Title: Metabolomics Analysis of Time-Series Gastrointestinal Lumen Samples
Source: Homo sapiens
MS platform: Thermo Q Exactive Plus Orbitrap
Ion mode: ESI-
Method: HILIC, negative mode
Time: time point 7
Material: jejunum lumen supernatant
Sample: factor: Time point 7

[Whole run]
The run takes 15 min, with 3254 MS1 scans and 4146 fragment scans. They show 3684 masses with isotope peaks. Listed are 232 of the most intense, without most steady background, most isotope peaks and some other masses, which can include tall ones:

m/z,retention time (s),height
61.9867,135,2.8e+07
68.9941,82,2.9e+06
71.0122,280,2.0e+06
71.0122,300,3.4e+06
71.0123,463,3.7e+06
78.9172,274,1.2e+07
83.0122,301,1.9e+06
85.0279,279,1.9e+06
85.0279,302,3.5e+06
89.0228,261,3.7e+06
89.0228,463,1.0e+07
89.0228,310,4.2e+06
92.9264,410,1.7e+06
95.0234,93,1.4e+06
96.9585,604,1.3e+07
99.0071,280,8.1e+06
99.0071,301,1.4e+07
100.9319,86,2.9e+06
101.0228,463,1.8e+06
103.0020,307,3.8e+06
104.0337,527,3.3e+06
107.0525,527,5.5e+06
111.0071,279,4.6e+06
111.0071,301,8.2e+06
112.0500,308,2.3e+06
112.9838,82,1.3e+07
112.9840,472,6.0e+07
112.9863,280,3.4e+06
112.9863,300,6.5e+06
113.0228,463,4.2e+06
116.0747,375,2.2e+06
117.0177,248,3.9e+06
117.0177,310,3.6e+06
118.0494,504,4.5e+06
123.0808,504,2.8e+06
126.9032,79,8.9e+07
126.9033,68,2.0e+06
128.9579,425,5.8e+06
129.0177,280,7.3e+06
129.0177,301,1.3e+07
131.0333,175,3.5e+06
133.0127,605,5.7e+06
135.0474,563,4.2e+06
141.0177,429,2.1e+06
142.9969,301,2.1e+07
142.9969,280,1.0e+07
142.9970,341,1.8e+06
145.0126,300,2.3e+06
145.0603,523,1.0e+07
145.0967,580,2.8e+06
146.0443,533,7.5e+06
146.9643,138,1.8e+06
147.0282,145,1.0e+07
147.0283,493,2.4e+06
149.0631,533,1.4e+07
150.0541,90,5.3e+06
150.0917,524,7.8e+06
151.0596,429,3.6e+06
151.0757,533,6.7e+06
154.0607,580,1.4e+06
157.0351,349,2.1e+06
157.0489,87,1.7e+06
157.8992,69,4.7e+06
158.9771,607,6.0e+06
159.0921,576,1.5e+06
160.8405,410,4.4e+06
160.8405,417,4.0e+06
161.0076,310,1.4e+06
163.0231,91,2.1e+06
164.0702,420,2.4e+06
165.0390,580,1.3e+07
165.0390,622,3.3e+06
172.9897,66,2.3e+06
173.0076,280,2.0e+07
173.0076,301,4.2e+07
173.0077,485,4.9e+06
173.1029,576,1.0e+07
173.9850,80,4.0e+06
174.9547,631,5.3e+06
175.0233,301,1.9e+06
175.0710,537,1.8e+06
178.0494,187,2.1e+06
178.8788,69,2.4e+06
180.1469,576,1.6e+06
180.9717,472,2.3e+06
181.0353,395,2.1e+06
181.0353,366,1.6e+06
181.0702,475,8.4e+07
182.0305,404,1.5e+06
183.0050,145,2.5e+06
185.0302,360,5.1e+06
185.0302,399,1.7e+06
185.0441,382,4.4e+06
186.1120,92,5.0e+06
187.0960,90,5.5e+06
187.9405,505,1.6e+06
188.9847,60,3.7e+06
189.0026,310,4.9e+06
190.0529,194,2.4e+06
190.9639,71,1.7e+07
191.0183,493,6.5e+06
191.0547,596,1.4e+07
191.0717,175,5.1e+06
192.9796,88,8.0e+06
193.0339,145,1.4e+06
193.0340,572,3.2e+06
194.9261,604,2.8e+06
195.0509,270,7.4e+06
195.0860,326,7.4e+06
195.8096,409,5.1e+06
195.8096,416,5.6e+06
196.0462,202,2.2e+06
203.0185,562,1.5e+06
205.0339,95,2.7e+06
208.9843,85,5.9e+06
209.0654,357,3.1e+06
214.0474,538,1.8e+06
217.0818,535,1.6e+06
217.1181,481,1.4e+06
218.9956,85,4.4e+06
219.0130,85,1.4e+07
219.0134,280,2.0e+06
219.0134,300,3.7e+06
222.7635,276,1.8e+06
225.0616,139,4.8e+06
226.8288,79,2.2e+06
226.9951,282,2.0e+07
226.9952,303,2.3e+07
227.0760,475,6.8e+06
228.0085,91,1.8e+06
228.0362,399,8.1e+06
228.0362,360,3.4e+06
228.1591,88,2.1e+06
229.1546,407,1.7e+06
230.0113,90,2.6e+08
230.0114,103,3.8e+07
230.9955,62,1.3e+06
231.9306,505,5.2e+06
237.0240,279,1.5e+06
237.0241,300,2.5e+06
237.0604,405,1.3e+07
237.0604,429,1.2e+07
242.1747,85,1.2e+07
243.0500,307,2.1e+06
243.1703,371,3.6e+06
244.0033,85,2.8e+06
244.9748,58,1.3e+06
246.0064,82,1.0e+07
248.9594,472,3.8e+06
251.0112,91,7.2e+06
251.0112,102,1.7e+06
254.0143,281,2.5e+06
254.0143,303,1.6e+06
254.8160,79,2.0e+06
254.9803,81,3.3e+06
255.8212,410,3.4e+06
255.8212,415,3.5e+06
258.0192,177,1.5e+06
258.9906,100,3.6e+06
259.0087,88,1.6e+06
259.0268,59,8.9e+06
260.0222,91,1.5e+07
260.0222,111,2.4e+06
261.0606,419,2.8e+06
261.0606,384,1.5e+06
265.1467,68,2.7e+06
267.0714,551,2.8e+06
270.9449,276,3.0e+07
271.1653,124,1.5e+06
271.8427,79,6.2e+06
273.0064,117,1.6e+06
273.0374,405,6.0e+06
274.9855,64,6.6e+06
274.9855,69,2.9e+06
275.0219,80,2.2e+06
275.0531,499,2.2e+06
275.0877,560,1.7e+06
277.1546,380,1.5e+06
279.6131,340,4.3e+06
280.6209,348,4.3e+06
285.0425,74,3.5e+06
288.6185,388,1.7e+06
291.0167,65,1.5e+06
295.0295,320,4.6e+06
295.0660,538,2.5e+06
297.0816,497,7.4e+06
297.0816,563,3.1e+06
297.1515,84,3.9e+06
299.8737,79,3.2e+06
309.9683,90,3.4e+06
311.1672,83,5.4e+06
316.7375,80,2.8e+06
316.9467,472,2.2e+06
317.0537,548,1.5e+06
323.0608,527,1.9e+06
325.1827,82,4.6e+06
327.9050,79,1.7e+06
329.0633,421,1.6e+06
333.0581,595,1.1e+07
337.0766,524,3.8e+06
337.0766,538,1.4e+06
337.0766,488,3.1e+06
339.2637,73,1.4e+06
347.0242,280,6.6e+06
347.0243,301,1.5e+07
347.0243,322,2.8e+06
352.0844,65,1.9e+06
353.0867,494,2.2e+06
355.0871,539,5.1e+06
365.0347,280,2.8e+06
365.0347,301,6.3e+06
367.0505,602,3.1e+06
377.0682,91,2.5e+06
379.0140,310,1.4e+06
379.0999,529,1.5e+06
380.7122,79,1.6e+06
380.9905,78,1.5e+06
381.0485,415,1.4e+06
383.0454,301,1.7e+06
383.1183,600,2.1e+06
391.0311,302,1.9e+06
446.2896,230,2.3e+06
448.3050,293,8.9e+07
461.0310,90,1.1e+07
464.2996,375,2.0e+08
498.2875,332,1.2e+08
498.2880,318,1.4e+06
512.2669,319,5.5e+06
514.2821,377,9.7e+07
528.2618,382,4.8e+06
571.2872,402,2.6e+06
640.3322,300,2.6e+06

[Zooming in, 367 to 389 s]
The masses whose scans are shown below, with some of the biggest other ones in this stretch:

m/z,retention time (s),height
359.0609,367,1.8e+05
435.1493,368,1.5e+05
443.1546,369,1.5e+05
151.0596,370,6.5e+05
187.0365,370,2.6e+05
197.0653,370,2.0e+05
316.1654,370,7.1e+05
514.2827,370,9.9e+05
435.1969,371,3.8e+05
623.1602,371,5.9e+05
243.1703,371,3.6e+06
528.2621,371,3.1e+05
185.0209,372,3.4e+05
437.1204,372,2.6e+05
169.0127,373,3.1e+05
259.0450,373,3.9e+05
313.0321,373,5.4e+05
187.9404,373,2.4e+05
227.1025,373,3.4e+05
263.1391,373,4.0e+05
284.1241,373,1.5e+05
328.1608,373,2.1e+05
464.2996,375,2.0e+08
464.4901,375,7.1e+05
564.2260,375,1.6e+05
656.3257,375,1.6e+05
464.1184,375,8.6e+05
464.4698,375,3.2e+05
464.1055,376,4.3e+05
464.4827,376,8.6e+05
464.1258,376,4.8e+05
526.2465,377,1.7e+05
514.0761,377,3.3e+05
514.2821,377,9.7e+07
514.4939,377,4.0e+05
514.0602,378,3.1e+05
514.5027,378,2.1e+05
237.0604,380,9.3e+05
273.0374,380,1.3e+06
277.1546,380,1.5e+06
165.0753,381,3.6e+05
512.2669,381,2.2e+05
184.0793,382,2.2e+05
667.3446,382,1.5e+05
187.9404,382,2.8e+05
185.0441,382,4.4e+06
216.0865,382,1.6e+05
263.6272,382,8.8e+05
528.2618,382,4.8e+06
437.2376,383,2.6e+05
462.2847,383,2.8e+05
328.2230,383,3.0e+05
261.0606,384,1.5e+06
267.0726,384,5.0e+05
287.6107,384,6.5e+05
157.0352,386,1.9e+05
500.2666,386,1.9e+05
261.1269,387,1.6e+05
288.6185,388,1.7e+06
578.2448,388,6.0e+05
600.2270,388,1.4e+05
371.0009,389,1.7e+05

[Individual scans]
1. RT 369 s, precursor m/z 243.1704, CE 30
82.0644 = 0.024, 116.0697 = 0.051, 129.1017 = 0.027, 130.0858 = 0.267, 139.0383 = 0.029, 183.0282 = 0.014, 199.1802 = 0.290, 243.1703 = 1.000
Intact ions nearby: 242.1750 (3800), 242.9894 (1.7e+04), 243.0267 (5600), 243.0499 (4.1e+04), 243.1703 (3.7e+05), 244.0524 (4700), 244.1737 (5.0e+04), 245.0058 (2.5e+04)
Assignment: Composition C12H23N2O3-; not identified further. Class: Carboxylic acids and derivatives.
Peak assignments:
- 82.0644 C5H8N-
- 116.0697 C5H10NO2-
- 129.1017 C6H13N2O-
- 130.0858 C6H12NO2-
- 199.1802 C11H23N2O-
- 243.1703 C12H23N2O3- precursor

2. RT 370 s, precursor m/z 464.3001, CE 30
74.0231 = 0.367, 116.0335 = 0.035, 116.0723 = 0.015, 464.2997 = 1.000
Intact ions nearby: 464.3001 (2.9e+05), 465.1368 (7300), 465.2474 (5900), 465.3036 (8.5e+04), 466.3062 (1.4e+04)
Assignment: C26H42NO6-; most likely C26H43NO6 as [M-H]-. No structure assigned. Class: Steroids and steroid derivatives.
Chance of each structure for C26H43NO6 [M-H]-:
- glycohyocholic acid, CC(CCC(=O)NCC(=O)O)C1CCC2C3C(O)C(O)C4CC(O)CCC4(C)C3CCC12C: 0.10
- CC(CCC(=O)NCC(=O)O)C1CCC2C3CC(O)C4CC(O)CCC4(C)C3CC(O)C12C: 0.09
- glycocholic acid, CC(CCC(=O)NCC(=O)O)C1CCC2C3C(O)CC4CC(O)CCC4(C)C3CC(O)C12C: 0.07
- CC(CCC(=O)NCC(=O)O)C1CCC2C3(O)CCC4CC(O)CCC4(C)C3CC(O)C12C: 0.05
- not listed: 0.69
Peak assignments:
- 74.0231 C2H4NO2-
- 116.0335 C4H6NO3-
- 116.0723 C5H10NO2-
- 464.2997 C26H42NO6- precursor

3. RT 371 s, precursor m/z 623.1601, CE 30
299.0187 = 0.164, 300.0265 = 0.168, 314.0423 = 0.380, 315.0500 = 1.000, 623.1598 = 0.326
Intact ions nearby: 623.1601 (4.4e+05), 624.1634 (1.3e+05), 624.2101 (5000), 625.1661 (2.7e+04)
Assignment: C28H32O16, seen as [M-H]-. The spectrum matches isorhamnetin-3-O-rutinoside, COc1cc(-c2oc3cc(O)cc(O)c3c(=O)c2OC2OC(COC3OC(C)C(O)C(O)C3O)C(O)C(O)C2O)ccc1O (MSI level 2). Alternative with the same formula: COc1cc(-c2oc3cc(O)cc(O)c3c(=O)c2OCC2OC(OC3OC(C)C(O)C(O)C3O)C(O)C(O)C2O)ccc1O. Belongs to Flavonoids.

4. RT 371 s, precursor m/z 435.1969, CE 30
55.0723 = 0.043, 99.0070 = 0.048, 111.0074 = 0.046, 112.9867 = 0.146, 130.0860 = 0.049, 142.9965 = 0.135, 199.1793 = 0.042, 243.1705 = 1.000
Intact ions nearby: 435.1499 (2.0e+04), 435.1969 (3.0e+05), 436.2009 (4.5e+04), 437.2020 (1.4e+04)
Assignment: Small ions: 142.9965 C5H3O5-. Candidate ion formulas, none certain: C18H31N2O10- 0.42.

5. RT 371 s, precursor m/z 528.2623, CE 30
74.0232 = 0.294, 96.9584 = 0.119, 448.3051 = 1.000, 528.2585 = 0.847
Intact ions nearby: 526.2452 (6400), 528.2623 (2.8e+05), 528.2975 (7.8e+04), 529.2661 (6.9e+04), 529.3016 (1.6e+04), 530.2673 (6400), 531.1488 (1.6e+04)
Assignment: Tentatively CC(CCC(=O)NCC(=O)O)C1CCC2C3C(O)CC4CC(OS(=O)(=O)O)CCC4(C)C3CCC12C or a related isomer (C26H43NO8S, [M-H]-). Class: Steroids and steroid derivatives.
Chance of each structure for C26H43NO8S [M-H]-:
- CC(CCC(=O)NCC(=O)O)C1CCC2C3C(O)CC4CC(OS(=O)(=O)O)CCC4(C)C3CCC12C: 0.28
- glycochenodeoxycholic acid 7-sulfate, CC(CCC(=O)NCC(=O)O)C1CCC2C3C(OS(=O)(=O)O)CC4CC(O)CCC4(C)C3CCC12C: 0.12
- glycodeoxycholic acid 3-sulfate, CC(CCC(=O)NCC(=O)O)C1CCC2C3CCC4CC(OS(=O)(=O)O)CCC4(C)C3CC(O)C12C: 0.05
- not listed: 0.55
Peak assignments:
- 74.0232 C2H4NO2-
- 96.9584 HO4S-
- 448.3051 C26H42NO5-
- 528.2585 C26H42NO8S- precursor

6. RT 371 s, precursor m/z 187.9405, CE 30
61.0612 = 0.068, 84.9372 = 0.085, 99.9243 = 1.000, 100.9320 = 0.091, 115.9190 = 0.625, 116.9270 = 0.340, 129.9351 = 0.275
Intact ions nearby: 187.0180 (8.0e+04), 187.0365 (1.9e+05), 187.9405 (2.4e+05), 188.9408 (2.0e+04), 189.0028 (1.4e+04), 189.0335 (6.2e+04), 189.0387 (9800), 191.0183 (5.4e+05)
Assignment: Likely inorganic or metal-containing ion.

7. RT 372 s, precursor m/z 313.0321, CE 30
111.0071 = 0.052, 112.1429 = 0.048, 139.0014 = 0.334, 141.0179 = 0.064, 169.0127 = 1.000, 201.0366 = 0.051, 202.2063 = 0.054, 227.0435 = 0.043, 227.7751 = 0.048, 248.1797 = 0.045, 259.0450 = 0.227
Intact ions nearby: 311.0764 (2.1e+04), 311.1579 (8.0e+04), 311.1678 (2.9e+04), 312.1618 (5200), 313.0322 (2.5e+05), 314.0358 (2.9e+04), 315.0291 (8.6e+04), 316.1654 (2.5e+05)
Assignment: Tentative composition C10H14ClO9-. This ion alone may not settle the call.
Peak assignments:
- 111.0071 C5H3O3-
- 141.0179 C6H5O4-
- 169.0127 C7H5O5-
- 201.0366 C8H9O6-
- 259.0450 C10H11O8-

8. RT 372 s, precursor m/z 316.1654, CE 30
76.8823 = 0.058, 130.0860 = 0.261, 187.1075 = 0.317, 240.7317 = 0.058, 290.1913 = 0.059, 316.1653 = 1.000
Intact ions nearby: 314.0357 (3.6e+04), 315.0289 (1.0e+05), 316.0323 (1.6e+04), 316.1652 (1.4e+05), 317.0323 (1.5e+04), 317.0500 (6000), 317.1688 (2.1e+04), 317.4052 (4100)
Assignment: Tentative composition C17H22N3O3-.
Peak assignments:
- 130.0860 C6H12NO2-
- 187.1075 C8H15N2O3-
- 316.1653 C17H22N3O3- precursor

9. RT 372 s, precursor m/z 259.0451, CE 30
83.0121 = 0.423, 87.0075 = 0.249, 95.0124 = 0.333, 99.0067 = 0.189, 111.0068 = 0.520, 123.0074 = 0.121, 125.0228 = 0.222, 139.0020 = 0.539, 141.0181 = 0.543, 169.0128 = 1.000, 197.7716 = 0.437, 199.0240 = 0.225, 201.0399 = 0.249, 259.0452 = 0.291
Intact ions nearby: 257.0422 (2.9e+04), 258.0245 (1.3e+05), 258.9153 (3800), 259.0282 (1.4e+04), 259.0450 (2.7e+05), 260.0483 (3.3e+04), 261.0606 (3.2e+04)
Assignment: Appears at about the same time as scan 7, which has this ion among its fragments, so it may be a piece formed before the scan. From this scan alone: Composition C10H11O8-; not identified further.
Peak assignments:
- 83.0121 C4H3O2-
- 87.0075 C3H3O3-
- 95.0124 C5H3O2-
- 99.0067 C4H3O3-
- 111.0068 C5H3O3-
- 125.0228 C6H5O3-
- 141.0181 C6H5O4-
- 169.0128 C7H5O5-
- 199.0240 C8H7O6-
- 201.0399 C8H9O6-
- 259.0452 C10H11O8- precursor

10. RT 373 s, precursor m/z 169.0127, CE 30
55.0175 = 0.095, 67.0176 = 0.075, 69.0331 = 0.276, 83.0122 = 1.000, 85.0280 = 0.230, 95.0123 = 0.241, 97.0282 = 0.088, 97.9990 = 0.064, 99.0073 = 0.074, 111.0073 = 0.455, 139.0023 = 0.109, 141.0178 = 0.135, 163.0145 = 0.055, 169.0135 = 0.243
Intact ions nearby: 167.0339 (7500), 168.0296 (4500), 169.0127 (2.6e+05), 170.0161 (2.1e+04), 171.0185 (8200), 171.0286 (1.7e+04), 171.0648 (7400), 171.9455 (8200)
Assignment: Elutes with scan 7, whose fragments include this mass, so it may be a piece broken off in the ion source. Going by this scan only: Composition C7H5O5-; not identified further.
Peak assignments:
- 55.0175 C3H3O-
- 67.0176 C4H3O-
- 69.0331 C4H5O-
- 83.0122 C4H3O2-
- 85.0280 C4H5O2-
- 95.0123 C5H3O2-
- 97.0282 C5H5O2-
- 99.0073 C4H3O3-
- 111.0073 C5H3O3-
- 141.0178 C6H5O4-
- 169.0135 C7H5O5- precursor

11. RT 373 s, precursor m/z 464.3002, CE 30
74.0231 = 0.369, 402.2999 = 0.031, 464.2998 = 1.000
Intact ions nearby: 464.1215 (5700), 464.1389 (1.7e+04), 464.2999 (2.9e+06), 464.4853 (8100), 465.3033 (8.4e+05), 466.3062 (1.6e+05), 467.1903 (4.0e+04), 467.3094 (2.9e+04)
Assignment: C26H42NO6-; most likely C26H43NO6 as [M-H]-. No structure assigned. Class: Steroids and steroid derivatives.
Chance of each structure for C26H43NO6 [M-H]-:
- glycohyocholic acid, CC(CCC(=O)NCC(=O)O)C1CCC2C3C(O)C(O)C4CC(O)CCC4(C)C3CCC12C: 0.16
- glycocholic acid, CC(CCC(=O)NCC(=O)O)C1CCC2C3C(O)CC4CC(O)CCC4(C)C3CC(O)C12C: 0.15
- CC(CCC(=O)NCC(=O)O)C1CCC2C3(O)CCC4CC(O)CCC4(C)C3CC(O)C12C: 0.03
- not listed: 0.66
Peak assignments:
- 74.0231 C2H4NO2-
- 402.2999 C25H40NO3-
- 464.2998 C26H42NO6- precursor

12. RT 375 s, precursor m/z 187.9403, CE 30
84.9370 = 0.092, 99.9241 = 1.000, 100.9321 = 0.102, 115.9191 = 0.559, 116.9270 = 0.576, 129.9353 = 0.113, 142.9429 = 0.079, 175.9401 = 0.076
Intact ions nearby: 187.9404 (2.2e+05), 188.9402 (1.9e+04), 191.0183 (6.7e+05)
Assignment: Likely inorganic or metal-containing ion.

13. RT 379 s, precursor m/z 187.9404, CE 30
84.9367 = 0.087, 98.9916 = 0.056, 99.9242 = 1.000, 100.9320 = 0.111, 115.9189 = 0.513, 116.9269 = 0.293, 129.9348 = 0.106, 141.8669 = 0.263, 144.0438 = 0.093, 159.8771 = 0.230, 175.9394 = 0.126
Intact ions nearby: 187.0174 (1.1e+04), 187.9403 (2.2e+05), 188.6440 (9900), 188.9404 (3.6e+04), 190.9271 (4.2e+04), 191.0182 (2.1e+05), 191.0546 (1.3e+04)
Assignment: Likely inorganic or metal-containing ion.

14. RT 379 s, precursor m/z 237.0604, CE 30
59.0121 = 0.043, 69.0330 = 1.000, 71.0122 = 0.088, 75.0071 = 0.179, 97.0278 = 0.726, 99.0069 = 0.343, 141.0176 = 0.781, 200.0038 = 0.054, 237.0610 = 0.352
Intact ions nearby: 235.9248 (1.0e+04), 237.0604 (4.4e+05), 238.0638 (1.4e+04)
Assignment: Composition C8H13O8-; not identified further.
Peak assignments:
- 59.0121 C2H3O2-
- 69.0330 C4H5O-
- 71.0122 C3H3O2-
- 75.0071 C2H3O3-
- 97.0278 C5H5O2-
- 99.0069 C4H3O3-
- 141.0176 C6H5O4-
- 237.0610 C8H13O8- precursor

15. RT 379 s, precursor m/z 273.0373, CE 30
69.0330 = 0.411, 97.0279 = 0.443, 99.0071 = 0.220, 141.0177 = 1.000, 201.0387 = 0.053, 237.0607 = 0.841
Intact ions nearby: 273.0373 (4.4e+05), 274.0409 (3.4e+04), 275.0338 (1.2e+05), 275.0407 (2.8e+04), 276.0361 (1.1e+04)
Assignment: Tentative composition C8H14ClO8-.
Chance of each structure for C8H14O8 [M+Cl]-:
- O=C1OC(C(O)C(O)C(O)CO)C(O)C1O: 0.21
- O=C(O)C(=O)CC(O)C(O)C(O)C(O)CO: 0.11
- 3,4,5-trihydroxy-6-(1,2,3-trihydroxypropyl)oxan-2-one, O=C1OC(C(O)C(O)CO)C(O)C(O)C1O: 0.05
- 3-Deoxy-manno-oct-2-ulosonic acid, O=C(O)C1(O)CC(O)C(O)C(C(O)CO)O1: 0.04
- O=C(O)C1(O)CC(O)C(C(O)C(O)CO)O1: 0.03
- not listed: 0.56
Peak assignments:
- 69.0330 C4H5O-
- 97.0279 C5H5O2-
- 99.0071 C4H3O3-
- 141.0177 C6H5O4-
- 201.0387 C8H9O6-
- 237.0607 C8H13O8-

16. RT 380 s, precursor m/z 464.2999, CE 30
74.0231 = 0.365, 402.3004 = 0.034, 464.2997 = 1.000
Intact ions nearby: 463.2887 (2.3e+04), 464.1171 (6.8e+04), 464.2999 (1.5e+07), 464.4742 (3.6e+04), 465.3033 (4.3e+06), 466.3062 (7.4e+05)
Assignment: C26H42NO6-; most likely C26H43NO6 as [M-H]-. No structure assigned. Class: Steroids and steroid derivatives.
Chance of each structure for C26H43NO6 [M-H]-:
- glycohyocholic acid, CC(CCC(=O)NCC(=O)O)C1CCC2C3C(O)C(O)C4CC(O)CCC4(C)C3CCC12C: 0.16
- glycocholic acid, CC(CCC(=O)NCC(=O)O)C1CCC2C3C(O)CC4CC(O)CCC4(C)C3CC(O)C12C: 0.15
- CC(CCC(=O)NCC(=O)O)C1CCC2C3(O)CCC4CC(O)CCC4(C)C3CC(O)C12C: 0.03
- not listed: 0.66
Peak assignments:
- 74.0231 C2H4NO2-
- 402.3004 C25H40NO3-
- 464.2997 C26H42NO6- precursor

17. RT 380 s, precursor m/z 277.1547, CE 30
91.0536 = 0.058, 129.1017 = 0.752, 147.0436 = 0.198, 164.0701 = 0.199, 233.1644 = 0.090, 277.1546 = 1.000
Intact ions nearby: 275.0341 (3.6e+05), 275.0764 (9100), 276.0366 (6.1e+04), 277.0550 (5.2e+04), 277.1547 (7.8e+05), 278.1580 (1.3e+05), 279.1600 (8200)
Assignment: Composition C15H21N2O3-; not identified further. Class: Carboxylic acids and derivatives.
Peak assignments:
- 91.0536 C7H7-
- 129.1017 C6H13N2O-
- 147.0436 C9H7O2-
- 164.0701 C9H10NO2-
- 233.1644 C14H21N2O-
- 277.1546 C15H21N2O3- precursor

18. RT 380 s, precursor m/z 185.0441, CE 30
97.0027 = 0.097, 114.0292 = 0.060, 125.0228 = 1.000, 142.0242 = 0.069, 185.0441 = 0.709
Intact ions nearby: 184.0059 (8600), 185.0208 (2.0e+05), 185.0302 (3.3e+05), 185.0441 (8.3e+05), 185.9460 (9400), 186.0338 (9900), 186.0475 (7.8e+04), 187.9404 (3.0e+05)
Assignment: The ion is best explained as C8H9O5-.
Peak assignments:
- 125.0228 C6H5O3-
- 185.0441 C8H9O5- precursor

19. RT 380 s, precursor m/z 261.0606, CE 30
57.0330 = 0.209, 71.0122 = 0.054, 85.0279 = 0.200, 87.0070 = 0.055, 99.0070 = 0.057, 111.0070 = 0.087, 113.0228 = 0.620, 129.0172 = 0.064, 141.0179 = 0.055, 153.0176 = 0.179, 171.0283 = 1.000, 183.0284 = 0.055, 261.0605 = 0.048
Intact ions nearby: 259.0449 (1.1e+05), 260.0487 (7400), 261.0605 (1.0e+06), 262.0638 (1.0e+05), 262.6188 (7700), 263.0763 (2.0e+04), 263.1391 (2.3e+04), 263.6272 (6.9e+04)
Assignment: C10H13O8-; most likely C10H14O8 as [M-H]-. No structure assigned.
Peak assignments:
- 57.0330 C3H5O-
- 71.0122 C3H3O2-
- 85.0279 C4H5O2-
- 87.0070 C3H3O3-
- 99.0070 C4H3O3-
- 111.0070 C5H3O3-
- 113.0228 C5H5O3-
- 129.0172 C5H5O4-
- 141.0179 C6H5O4-
- 153.0176 C7H5O4-
- 171.0283 C7H7O5-
- 183.0284 C8H7O5-
- 261.0605 C10H13O8- precursor

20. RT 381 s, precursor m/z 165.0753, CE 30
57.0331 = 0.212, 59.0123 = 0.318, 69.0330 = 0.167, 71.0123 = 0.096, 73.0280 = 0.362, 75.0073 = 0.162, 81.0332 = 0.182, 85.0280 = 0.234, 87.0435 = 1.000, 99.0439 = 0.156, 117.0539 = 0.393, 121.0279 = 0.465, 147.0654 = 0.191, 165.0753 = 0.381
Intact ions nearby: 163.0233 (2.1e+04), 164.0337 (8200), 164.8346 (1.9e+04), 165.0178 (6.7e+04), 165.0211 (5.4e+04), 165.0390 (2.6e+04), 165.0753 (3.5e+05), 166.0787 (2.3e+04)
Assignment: C6H13O5-; most likely C6H14O5 as [M-H]-. No structure assigned.
Chance of each structure for C6H14O5 [M-H]-:
- 2,3-bis(hydroxymethyl)butane-1,2,4-triol, OCC(CO)C(O)(CO)CO: 0.07
- 2-(hydroxymethyl)pentane-1,2,4,5-tetrol, OCC(O)CC(O)(CO)CO: 0.03
- not listed: 0.90
Peak assignments:
- 57.0331 C3H5O-
- 59.0123 C2H3O2-
- 69.0330 C4H5O-
- 71.0123 C3H3O2-
- 73.0280 C3H5O2-
- 75.0073 C2H3O3-
- 81.0332 C5H5O-
- 85.0280 C4H5O2-
- 87.0435 C4H7O2-
- 99.0439 C5H7O2-
- 117.0539 C5H9O3-
- 147.0654 C6H11O4-
- 165.0753 C6H13O5- precursor

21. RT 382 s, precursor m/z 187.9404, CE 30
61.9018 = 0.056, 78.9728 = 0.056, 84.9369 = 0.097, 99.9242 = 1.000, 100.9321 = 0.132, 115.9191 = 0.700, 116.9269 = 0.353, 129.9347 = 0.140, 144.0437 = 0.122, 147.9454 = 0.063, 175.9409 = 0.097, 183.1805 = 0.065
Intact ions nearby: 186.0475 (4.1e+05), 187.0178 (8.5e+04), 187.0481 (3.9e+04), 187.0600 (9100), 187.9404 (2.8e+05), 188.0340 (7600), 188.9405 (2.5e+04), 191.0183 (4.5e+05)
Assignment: Likely inorganic or metal-containing ion.

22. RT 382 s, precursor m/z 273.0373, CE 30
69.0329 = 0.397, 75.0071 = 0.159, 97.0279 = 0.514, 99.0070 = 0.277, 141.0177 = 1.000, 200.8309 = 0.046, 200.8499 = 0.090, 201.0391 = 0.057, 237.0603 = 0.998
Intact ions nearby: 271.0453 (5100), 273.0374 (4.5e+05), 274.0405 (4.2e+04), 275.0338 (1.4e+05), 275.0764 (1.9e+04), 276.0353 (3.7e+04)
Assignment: Tentative composition C8H14ClO8-.
Chance of each structure for C8H14O8 [M+Cl]-:
- O=C1OC(C(O)C(O)C(O)CO)C(O)C1O: 0.21
- O=C(O)C(=O)CC(O)C(O)C(O)C(O)CO: 0.11
- 3,4,5-trihydroxy-6-(1,2,3-trihydroxypropyl)oxan-2-one, O=C1OC(C(O)C(O)CO)C(O)C(O)C1O: 0.05
- 3-Deoxy-manno-oct-2-ulosonic acid, O=C(O)C1(O)CC(O)C(O)C(C(O)CO)O1: 0.04
- O=C(O)C1(O)CC(O)C(C(O)C(O)CO)O1: 0.03
- not listed: 0.56
Peak assignments:
- 69.0329 C4H5O-
- 75.0071 C2H3O3-
- 97.0279 C5H5O2-
- 99.0070 C4H3O3-
- 141.0177 C6H5O4-
- 201.0391 C8H9O6-
- 237.0603 C8H13O8-

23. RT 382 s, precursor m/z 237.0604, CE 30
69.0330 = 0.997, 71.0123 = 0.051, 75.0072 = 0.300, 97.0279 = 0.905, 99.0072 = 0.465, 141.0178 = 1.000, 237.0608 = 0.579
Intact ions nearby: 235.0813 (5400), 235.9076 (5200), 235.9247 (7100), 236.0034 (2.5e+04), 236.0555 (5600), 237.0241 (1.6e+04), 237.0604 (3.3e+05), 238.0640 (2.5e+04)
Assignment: Composition C8H13O8-; not identified further.
Peak assignments:
- 69.0330 C4H5O-
- 71.0123 C3H3O2-
- 75.0072 C2H3O3-
- 97.0279 C5H5O2-
- 99.0072 C4H3O3-
- 141.0178 C6H5O4-
- 237.0608 C8H13O8- precursor

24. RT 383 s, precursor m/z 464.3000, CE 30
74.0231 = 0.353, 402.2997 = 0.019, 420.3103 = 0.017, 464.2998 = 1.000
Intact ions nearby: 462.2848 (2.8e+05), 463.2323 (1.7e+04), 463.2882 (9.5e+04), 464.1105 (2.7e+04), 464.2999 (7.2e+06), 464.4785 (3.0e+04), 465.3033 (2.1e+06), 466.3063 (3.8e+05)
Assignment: C26H42NO6-; most likely C26H43NO6 as [M-H]-. No structure assigned. Class: Steroids and steroid derivatives.
Chance of each structure for C26H43NO6 [M-H]-:
- glycohyocholic acid, CC(CCC(=O)NCC(=O)O)C1CCC2C3C(O)C(O)C4CC(O)CCC4(C)C3CCC12C: 0.10
- CC(CCC(=O)NCC(=O)O)C1CCC2C3CC(O)C4CC(O)CCC4(C)C3CC(O)C12C: 0.09
- glycocholic acid, CC(CCC(=O)NCC(=O)O)C1CCC2C3C(O)CC4CC(O)CCC4(C)C3CC(O)C12C: 0.07
- CC(CCC(=O)NCC(=O)O)C1CCC2C3(O)CCC4CC(O)CCC4(C)C3CC(O)C12C: 0.05
- not listed: 0.69
Peak assignments:
- 74.0231 C2H4NO2-
- 402.2997 C25H40NO3-
- 420.3103 C25H42NO4-
- 464.2998 C26H42NO6- precursor

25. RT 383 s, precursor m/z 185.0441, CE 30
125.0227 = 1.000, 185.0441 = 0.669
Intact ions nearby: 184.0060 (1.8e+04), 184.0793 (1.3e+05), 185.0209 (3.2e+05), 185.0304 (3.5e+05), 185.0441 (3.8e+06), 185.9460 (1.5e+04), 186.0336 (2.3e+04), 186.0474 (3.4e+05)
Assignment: Tentative composition C8H9O5-. The call may need more than this one scan.
Peak assignments:
- 125.0227 C6H5O3-
- 185.0441 C8H9O5- precursor

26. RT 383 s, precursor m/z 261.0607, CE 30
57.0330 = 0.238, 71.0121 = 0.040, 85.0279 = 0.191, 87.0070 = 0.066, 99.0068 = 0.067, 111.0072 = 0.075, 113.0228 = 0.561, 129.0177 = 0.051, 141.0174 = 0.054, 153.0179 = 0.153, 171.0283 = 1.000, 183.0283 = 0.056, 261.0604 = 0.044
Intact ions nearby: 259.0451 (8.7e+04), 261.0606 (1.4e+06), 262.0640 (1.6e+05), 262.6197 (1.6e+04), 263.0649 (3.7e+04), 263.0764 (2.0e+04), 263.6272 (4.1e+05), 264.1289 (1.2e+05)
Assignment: C10H13O8-; most likely C10H14O8 as [M-H]-. No structure assigned.
Peak assignments:
- 57.0330 C3H5O-
- 71.0121 C3H3O2-
- 85.0279 C4H5O2-
- 87.0070 C3H3O3-
- 99.0068 C4H3O3-
- 111.0072 C5H3O3-
- 113.0228 C5H5O3-
- 129.0177 C5H5O4-
- 141.0174 C6H5O4-
- 153.0179 C7H5O4-
- 171.0283 C7H7O5-
- 183.0283 C8H7O5-
- 261.0604 C10H13O8- precursor

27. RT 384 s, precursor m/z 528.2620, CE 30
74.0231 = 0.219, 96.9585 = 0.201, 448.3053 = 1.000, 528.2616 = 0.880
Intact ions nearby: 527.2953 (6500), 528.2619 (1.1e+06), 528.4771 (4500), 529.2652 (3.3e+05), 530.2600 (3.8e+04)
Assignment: Tentatively CC(CCC(=O)NCC(=O)O)C1CCC2C3C(O)CC4CC(OS(=O)(=O)O)CCC4(C)C3CCC12C or a related isomer (C26H43NO8S, [M-H]-). Class: Steroids and steroid derivatives.
Chance of each structure for C26H43NO8S [M-H]-:
- CC(CCC(=O)NCC(=O)O)C1CCC2C3C(O)CC4CC(OS(=O)(=O)O)CCC4(C)C3CCC12C: 0.28
- glycochenodeoxycholic acid 7-sulfate, CC(CCC(=O)NCC(=O)O)C1CCC2C3C(OS(=O)(=O)O)CC4CC(O)CCC4(C)C3CCC12C: 0.12
- glycodeoxycholic acid 3-sulfate, CC(CCC(=O)NCC(=O)O)C1CCC2C3CCC4CC(OS(=O)(=O)O)CCC4(C)C3CC(O)C12C: 0.05
- not listed: 0.55
Peak assignments:
- 74.0231 C2H4NO2-
- 96.9585 HO4S-
- 448.3053 C26H42NO5-
- 528.2616 C26H42NO8S- precursor

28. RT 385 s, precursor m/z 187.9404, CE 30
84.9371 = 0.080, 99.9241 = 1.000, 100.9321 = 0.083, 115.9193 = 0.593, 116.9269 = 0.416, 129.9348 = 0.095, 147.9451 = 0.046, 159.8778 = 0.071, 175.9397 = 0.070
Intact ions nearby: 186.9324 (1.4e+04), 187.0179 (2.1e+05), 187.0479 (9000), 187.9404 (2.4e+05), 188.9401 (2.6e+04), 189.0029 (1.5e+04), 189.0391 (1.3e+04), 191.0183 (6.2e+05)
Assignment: Likely inorganic or metal-containing ion.

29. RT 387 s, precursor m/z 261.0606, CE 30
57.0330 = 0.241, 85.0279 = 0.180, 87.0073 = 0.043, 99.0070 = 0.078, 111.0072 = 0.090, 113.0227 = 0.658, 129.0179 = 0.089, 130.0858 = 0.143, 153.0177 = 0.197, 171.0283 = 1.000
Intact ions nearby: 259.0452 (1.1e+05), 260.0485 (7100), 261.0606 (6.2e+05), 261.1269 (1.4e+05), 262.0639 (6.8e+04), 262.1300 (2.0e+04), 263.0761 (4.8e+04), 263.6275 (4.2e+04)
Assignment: C10H13O8-; most likely C10H14O8 as [M-H]-. No structure assigned.
Peak assignments:
- 57.0330 C3H5O-
- 85.0279 C4H5O2-
- 87.0073 C3H3O3-
- 99.0070 C4H3O3-
- 111.0072 C5H3O3-
- 113.0227 C5H5O3-
- 129.0179 C5H5O4-
- 153.0177 C7H5O4-
- 171.0283 C7H7O5-

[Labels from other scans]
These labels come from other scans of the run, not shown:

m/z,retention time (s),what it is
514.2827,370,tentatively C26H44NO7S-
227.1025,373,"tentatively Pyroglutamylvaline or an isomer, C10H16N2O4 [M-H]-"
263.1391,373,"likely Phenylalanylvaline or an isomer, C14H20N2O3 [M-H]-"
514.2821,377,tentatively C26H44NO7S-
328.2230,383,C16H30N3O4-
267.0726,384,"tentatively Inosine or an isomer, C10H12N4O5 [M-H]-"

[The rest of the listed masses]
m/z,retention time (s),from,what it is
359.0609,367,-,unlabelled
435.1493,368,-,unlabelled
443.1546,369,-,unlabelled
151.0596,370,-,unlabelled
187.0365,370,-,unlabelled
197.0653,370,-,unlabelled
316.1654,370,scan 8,tentatively C17H22N3O3-
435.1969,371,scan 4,unlabelled
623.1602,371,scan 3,"putatively isorhamnetin-3-O-rutinoside or an isomer, C28H32O16 [M-H]-"
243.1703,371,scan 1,C12H23N2O3-
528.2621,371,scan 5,"tentatively CC(CCC(=O)NCC(=O)O)C1CCC2C3C(O)CC4CC(OS(=O)(=O)O)CCC4(C)C3CCC12C or an isomer, C26H43NO8S [M-H]-"
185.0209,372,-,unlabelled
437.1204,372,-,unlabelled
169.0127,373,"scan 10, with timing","C7H5O5-, probably an in-source fragment of the molecule that gives 313.0321 (tentatively C10H14ClO9-)"
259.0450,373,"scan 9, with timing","C10H11O8-, probably an in-source fragment of the molecule that gives 313.0321 (tentatively C10H14ClO9-)"
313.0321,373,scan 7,tentatively C10H14ClO9-
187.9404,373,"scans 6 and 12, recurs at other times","probably an inorganic or metal-containing ion (perhaps background, or a peak's tail)"
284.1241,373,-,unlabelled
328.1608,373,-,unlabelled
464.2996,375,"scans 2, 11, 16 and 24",probably C26H43NO6 [M-H]-
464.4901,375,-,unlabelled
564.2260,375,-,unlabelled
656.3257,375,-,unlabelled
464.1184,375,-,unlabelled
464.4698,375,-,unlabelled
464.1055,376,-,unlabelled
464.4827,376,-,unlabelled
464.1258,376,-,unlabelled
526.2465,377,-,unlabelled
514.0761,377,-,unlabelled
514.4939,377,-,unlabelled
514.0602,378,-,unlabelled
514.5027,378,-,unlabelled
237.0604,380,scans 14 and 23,C8H13O8-
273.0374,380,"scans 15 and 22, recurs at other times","tentatively C8H14ClO8- (perhaps background, or a peak's tail)"
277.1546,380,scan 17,C15H21N2O3-
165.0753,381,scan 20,probably C6H14O5 [M-H]-
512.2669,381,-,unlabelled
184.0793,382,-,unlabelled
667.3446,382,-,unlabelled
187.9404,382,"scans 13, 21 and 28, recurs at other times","probably an inorganic or metal-containing ion (perhaps background, or a peak's tail)"
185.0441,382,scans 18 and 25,C8H9O5-
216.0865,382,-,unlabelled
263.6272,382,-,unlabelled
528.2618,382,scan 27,"tentatively CC(CCC(=O)NCC(=O)O)C1CCC2C3C(O)CC4CC(OS(=O)(=O)O)CCC4(C)C3CCC12C or an isomer, C26H43NO8S [M-H]-"
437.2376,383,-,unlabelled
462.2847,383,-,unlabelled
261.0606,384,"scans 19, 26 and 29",probably C10H14O8 [M-H]-
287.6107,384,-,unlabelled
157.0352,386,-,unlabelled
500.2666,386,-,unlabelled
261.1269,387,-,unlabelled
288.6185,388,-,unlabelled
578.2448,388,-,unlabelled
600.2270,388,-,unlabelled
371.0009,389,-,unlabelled